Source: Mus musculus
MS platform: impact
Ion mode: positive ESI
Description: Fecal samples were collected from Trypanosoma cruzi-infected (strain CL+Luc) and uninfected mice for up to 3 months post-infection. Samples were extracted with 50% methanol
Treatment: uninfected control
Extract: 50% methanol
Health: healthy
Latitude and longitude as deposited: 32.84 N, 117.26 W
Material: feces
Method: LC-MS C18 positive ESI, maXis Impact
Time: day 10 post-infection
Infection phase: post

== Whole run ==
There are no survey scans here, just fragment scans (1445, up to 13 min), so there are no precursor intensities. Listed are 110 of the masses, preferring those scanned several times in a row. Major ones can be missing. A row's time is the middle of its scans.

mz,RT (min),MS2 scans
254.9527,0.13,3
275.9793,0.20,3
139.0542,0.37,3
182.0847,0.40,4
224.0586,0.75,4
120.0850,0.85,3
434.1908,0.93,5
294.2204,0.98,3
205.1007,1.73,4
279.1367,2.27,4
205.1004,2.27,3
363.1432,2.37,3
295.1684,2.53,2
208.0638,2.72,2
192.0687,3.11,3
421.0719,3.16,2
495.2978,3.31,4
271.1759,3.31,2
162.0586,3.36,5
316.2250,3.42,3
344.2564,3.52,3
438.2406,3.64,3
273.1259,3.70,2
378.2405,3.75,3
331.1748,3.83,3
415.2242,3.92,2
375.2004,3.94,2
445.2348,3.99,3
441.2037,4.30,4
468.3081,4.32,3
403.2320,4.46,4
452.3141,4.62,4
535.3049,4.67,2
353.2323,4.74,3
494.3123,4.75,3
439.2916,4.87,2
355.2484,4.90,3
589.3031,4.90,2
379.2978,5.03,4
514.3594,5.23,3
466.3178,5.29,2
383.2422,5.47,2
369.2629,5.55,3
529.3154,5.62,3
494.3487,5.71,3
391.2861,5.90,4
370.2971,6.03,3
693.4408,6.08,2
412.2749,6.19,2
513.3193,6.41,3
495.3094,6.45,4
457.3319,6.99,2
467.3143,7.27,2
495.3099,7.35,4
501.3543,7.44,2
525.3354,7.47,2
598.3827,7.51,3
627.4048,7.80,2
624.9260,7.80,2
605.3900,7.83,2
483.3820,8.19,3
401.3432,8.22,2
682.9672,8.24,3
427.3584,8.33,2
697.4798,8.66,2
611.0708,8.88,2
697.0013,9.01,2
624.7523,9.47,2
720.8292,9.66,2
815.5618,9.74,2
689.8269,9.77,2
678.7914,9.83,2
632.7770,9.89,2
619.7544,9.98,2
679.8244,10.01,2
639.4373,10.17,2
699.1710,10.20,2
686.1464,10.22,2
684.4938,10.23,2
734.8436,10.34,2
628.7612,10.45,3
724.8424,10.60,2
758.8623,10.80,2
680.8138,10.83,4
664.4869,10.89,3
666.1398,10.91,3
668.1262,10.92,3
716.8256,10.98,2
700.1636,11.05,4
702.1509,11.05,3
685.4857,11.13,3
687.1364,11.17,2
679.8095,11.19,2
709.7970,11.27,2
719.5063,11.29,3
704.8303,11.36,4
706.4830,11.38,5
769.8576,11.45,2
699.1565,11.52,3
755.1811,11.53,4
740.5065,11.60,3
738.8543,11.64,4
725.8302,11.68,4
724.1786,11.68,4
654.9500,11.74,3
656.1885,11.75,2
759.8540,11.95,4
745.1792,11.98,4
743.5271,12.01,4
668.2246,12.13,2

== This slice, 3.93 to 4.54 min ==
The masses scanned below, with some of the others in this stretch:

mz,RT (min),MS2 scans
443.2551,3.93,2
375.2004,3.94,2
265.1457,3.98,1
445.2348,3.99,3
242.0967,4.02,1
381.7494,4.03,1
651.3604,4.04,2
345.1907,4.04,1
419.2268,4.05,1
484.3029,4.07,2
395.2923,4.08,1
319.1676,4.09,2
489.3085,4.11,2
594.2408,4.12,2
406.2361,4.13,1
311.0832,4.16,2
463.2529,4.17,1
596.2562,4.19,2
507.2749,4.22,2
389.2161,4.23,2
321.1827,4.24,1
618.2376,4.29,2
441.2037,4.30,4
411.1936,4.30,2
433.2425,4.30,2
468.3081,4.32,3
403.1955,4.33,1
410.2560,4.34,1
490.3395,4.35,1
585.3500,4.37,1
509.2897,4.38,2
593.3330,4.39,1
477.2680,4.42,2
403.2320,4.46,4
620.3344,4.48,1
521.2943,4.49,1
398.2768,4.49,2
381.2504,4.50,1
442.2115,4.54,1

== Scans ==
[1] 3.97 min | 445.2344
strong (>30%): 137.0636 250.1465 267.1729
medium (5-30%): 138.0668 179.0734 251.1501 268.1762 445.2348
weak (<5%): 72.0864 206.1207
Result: The ion is C24H33N2O6+. A better scan would help confirm this.

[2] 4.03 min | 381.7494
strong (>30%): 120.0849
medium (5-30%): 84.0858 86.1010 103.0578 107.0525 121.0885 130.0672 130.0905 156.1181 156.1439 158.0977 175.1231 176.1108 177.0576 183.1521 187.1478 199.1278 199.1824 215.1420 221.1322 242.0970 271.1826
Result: No confident formula. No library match.

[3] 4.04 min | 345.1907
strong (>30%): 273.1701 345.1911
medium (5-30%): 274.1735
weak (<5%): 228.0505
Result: Tentative composition C15H30NaO7+. A better scan would help confirm this.
Structure candidates for C15H30O7 [M+Na]+, most likely first:
- CCCCOCCOCCOCCOCCOCCC(=O)O, p=0.31
- none of these, p=0.69
Peaks:
- 273.1701 = C14H25O5+
- 345.1911 = C15H30NaO7+ (precursor)

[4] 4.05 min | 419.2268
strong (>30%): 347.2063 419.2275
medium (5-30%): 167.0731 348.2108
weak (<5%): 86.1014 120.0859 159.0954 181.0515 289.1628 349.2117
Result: Ion C18H36NaO9+, likely [M+Na]+ of C18H36O9; structure open. Likely class: Carboxylic acids and derivatives.
Structure candidates for C18H36O9 [M+Na]+, most likely first:
- CCCOCCOCCOCCOCCOCCOCCOCCC(=O)O, p=0.06
- O=C(O)CCOCCCOCCCOCCCOCCCOCC(O)CO (in silico), p=0.04
- CC(C)OCCOCCOCCOCCOCCOCCOCCC(=O)O, p=0.04
- COCCOCCOCCOCCOCCCOCCCOCCC(=O)O (in silico), p=0.03
- none of these, p=0.83

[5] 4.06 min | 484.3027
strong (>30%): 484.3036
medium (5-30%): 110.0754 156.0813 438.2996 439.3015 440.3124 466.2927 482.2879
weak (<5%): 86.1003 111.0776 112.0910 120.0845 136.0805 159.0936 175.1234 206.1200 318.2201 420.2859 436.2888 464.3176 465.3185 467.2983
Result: Neutral losses: H2O to 466.2927, CO2 to 440.3124, CH2O2 + H2O to 420.2859. No confident formula. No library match.

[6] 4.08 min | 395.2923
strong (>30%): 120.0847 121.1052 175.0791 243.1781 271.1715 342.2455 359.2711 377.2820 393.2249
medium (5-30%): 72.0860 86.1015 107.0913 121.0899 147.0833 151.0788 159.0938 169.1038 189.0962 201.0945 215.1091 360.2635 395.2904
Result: Ion C22H39N2O4+, likely [M+H]+ of C22H38N2O4; structure open. Some main peaks are unassigned, so the spectrum may be mixed.

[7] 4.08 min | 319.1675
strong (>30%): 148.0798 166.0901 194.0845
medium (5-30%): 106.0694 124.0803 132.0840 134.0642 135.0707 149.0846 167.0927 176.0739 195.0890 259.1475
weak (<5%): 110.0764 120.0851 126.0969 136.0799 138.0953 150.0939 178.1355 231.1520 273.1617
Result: Tentative composition C17H23N2O4+. A better scan would help confirm this. Some main peaks are unassigned, so the spectrum may be mixed.

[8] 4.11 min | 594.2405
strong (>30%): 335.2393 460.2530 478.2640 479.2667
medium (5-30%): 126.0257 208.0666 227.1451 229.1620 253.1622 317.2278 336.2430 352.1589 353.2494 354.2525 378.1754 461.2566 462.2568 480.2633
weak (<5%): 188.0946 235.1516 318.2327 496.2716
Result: Ion C26H44NO10S2+, likely [M+H]+ of C26H43NO10S2; structure open.
Structure candidates for C26H43NO10S2 [M+H]+, most likely first:
- CC(CCC(=O)NCCS(=O)(=O)O)C1CCC2C3C(=O)CC4CC(OS(=O)(=O)O)CCC4(C)C3CC(O)C12C (in silico), p=0.04
- CC(CCC(=O)NCCS(=O)(=O)O)C1CCC2C3C(OS(=O)(=O)O)CC4CC(=O)CCC4(C)C3CC(O)C12C (in silico), p=0.03
- CC(CCC(=O)NCCS(=O)(=O)O)C1CCC2C3C(O)CC4CC(=O)CCC4(C)C3CC(OS(=O)(=O)O)C12C (in silico), p=0.03
- none of these, p=0.90
Peaks:
- 229.1620 = C13H25OS+
- 235.1516 = C15H23S+
- 253.1622 = C15H25OS+
- 317.2278 = C24H29+
- 335.2393 = C24H31O+
- 352.1589 = C18H26NO4S+
- 353.2494 = C24H33O2+
- 478.2640 = C22H40NO10+ loss of C4H4S2
- 480.2633 = C22H42NO8S+ loss of C4H2O2S

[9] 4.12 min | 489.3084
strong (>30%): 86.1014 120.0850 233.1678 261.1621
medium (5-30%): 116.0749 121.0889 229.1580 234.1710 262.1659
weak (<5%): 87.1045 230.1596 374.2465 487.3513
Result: The ion is C26H41N4O5+. A better scan would help confirm this. Some main peaks are unassigned, so the spectrum may be mixed.

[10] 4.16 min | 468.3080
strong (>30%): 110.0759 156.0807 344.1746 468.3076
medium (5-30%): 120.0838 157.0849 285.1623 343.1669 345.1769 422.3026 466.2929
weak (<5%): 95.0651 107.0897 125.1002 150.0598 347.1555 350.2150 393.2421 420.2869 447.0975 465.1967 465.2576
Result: Tentative composition C24H42N3O6+. A better scan would help confirm this.

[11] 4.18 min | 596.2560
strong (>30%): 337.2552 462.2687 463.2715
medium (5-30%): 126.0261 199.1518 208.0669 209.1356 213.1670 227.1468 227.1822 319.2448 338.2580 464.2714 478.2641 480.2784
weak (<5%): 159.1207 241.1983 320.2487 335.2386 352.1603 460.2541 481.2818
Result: The ion is C26H46NO10S2+.

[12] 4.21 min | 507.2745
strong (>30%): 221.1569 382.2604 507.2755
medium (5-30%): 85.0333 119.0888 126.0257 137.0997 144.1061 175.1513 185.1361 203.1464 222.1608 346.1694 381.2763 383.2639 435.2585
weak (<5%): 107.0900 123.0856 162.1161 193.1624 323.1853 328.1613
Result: Tentative composition C23H43N2O8S+.
Peaks:
- 119.0888 = C6H15S+
- 126.0257 = C5H6N2S+•
- 185.1361 = C11H21S+
- 203.1464 = C11H23OS+
- 221.1569 = C11H25O2S+
- 323.1853 = C18H27O5+
- 346.1694 = C16H28NO5S+ loss of C7H15NO3
- 381.2763 = C21H37N2O4+ loss of C2H6O4S
- 382.2604 = C21H36NO5+ loss of C2H7NO3S
- 507.2755 = C23H43N2O8S+ (precursor)

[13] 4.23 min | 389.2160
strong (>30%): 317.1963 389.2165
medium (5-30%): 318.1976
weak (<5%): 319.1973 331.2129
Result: [M+Na]+ of C17H34O8; best candidate, uncertain: CCCCOCCOCCOCCOCCOCCOCCC(=O)O. A better scan would help confirm this.
Structure candidates for C17H34O8 [M+Na]+, most likely first:
- CCCCOCCOCCOCCOCCOCCOCCC(=O)O, p=0.64
- none of these, p=0.36
Peaks:
- 317.1963 = C16H29O6+

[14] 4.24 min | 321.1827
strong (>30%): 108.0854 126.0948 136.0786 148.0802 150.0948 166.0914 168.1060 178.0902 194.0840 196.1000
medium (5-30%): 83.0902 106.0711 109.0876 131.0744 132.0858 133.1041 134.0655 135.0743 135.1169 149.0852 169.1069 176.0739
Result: Tentative composition C17H25N2O4+. The call may need more than this one scan. Some main peaks are unassigned, so the spectrum may be mixed.

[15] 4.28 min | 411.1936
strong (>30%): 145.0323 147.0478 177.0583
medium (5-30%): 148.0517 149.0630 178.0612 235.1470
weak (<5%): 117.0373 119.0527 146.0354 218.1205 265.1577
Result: [M+H]+ of C23H26N2O5, probably COc1cc(C=CC(=O)NCCCCNC(=O)C=Cc2ccc(O)cc2)ccc1O. Likely class: Cinnamic acids and derivatives. A better scan would help confirm this.
Structure candidates for C23H26N2O5 [M+H]+, most likely first:
- COc1cc(C=CC(=O)NCCCCNC(=O)C=Cc2ccc(O)cc2)ccc1O, p=0.73
- none of these, p=0.27
Peaks:
- 177.0583 = C13H7N+•

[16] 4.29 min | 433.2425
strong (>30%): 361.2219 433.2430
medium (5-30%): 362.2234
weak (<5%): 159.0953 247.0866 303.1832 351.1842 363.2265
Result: [M+Na]+ of C19H38O9; best candidate, uncertain: CCCCOCCOCCOCCOCCOCCOCCOCCC(=O)O. A better scan would help confirm this.
Structure candidates for C19H38O9 [M+Na]+, most likely first:
- CCCCOCCOCCOCCOCCOCCOCCOCCC(=O)O, p=0.65
- none of these, p=0.35

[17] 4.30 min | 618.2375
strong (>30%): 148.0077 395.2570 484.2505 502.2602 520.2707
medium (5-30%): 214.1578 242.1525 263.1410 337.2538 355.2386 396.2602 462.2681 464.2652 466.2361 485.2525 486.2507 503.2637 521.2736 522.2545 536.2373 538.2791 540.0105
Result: Tentative composition C26H45NNaO10S2+.
Structure candidates for C26H45NO10S2 [M+Na]+, most likely first:
- 3-Sulfocholyltaurine, CC(CCC(=O)NCCS(=O)(=O)O)C1CCC2C3C(O)CC4CC(OS(=O)(=O)O)CCC4(C)C3CC(O)C12C, p=0.20
- none of these, p=0.80
Peaks:
- 148.0077 = C4H6NO3S+
- 214.1578 = C13H21NNa+
- 242.1525 = C14H21NNaO+
- 466.2361 = C23H39NaO6S+•
- 484.2505 = C25H40O7S+•
- 486.2507 = C22H41NNaO7S+ loss of C4H4O3S
- 520.2707 = C26H43NNaO6S+ loss of H2O4S
- 536.2373 = C24H42NO8S2+ loss of C2H3NaO2
- 538.2791 = C26H43NaO10+•

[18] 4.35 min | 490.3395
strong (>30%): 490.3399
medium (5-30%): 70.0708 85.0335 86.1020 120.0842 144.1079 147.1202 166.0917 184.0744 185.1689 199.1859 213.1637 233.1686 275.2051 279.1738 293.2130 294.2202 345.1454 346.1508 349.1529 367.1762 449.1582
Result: No confident formula. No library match.

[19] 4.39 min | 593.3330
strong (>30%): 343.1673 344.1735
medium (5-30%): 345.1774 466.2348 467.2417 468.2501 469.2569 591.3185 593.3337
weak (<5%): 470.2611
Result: Ion C33H45N4O6+, likely [M+H]+ of C33H44N4O6; structure open.
Structure candidates for C33H44N4O6 [M+H]+, most likely first:
- CCC1=C(C)C(=O)NC1CC1=NC(=Cc2[nH]c(CC3NC(=O)C(CC)C3C)c(C)c2CCC(=O)O)C(CCC(=O)O)=C1C (in silico), p=0.12
- CCC=C(C)C(Cc1[nH]c(C=C2N=C(CC3NC(=O)C(C)=C3CC)C(C)=C2CCC(=O)O)c(CCC(=O)O)c1C)NC=O, p=0.04
- none of these, p=0.84
Peaks:
- 343.1673 = C19H23N2O4+
- 344.1735 = C19H24N2O4+•
- 466.2348 = C26H32N3O5+ loss of C7H13NO
- 468.2501 = C26H34N3O5+ loss of C7H11NO
- 469.2569 = C26H35N3O5+•
- 593.3337 = C33H45N4O6+ (precursor)

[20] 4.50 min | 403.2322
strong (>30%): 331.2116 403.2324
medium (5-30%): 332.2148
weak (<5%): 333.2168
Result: Ion C18H36NaO8+, likely [M+Na]+ of C18H36O8; structure open.

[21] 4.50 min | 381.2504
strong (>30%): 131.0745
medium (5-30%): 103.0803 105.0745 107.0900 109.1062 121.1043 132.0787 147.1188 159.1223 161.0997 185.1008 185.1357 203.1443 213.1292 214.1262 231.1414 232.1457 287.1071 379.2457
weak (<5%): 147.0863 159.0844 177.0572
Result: Appears at about the same time as scan 20, and together they fit one molecule, C18H36O8, as [M+Na]+ there and [M+H]+ here. The ion is then C18H37O8+.

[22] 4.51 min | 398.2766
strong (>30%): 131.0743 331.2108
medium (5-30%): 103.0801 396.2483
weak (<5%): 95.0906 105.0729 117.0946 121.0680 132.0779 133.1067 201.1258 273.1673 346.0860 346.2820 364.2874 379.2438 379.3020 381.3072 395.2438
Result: Comes out with scan 20, and together they fit one molecule, C18H36O8, as [M+Na]+ there and [M+NH4]+ here. So this ion is probably C18H40NO8+.
Peaks:
- 331.2108 = C17H31O6+

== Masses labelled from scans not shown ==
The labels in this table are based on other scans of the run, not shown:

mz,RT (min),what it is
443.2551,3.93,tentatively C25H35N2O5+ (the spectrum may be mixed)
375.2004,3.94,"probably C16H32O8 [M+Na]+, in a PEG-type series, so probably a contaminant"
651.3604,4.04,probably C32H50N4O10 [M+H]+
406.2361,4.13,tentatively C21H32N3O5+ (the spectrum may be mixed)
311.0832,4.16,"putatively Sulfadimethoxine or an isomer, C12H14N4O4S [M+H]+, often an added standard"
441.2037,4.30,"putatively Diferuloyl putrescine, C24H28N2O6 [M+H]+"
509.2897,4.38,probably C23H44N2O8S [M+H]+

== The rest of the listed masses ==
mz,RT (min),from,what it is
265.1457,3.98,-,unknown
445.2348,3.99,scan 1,probably C24H33N2O6+
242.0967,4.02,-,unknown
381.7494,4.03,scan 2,unknown
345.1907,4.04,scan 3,"tentatively C15H30NaO7+, in a PEG-type series, so probably a contaminant"
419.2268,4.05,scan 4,"probably C18H36O9 [M+Na]+, in a PEG-type series, so probably a contaminant"
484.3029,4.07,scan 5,unknown
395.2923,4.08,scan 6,probably C22H38N2O4 [M+H]+ (the spectrum may be mixed)
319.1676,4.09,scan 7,tentatively C17H23N2O4+ (the spectrum may be mixed)
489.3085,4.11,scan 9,probably C26H41N4O5+ (the spectrum may be mixed)
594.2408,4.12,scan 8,probably C26H43NO10S2 [M+H]+
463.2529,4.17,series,"likely a PEG-type polymer or detergent, in a series 44.026 Da apart in neutral mass"
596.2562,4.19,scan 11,probably C26H46NO10S2+
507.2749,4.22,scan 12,tentatively C23H43N2O8S+
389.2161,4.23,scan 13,"tentatively CCCCOCCOCCOCCOCCOCCOCCC(=O)O, C17H34O8 [M+Na]+, usually a lab contaminant"
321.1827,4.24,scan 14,tentatively C17H25N2O4+ (the spectrum may be mixed)
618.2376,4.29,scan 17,tentatively C26H45NNaO10S2+
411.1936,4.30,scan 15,"likely COc1cc(C=CC(=O)NCCCCNC(=O)C=Cc2ccc(O)cc2)ccc1O, C23H26N2O5 [M+H]+"
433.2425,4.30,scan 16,"tentatively CCCCOCCOCCOCCOCCOCCOCCOCCC(=O)O, C19H38O9 [M+Na]+, usually a lab contaminant"
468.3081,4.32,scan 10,tentatively C24H42N3O6+
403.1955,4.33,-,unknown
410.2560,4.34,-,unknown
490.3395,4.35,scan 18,unknown
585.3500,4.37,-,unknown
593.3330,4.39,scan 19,probably C33H44N4O6 [M+H]+
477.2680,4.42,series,"likely a PEG-type polymer or detergent, in a series 44.026 Da apart in neutral mass"
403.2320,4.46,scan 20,probably C18H36O8 [M+Na]+
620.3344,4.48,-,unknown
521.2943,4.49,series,"likely a PEG-type polymer or detergent, in a series 44.026 Da apart in neutral mass"
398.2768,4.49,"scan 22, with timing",probably [M+NH4]+ of the molecule that gives 403.2320 (C18H36O8)
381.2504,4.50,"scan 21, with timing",probably [M+H]+ of the molecule that gives 403.2320 (C18H36O8)
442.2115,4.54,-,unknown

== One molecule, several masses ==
- At 4.46 min, 3 masses probably come from one molecule, C18H36O8: 403.2320 [M+Na]+, 381.2504 [M+H]+ and 398.2768 [M+NH4]+.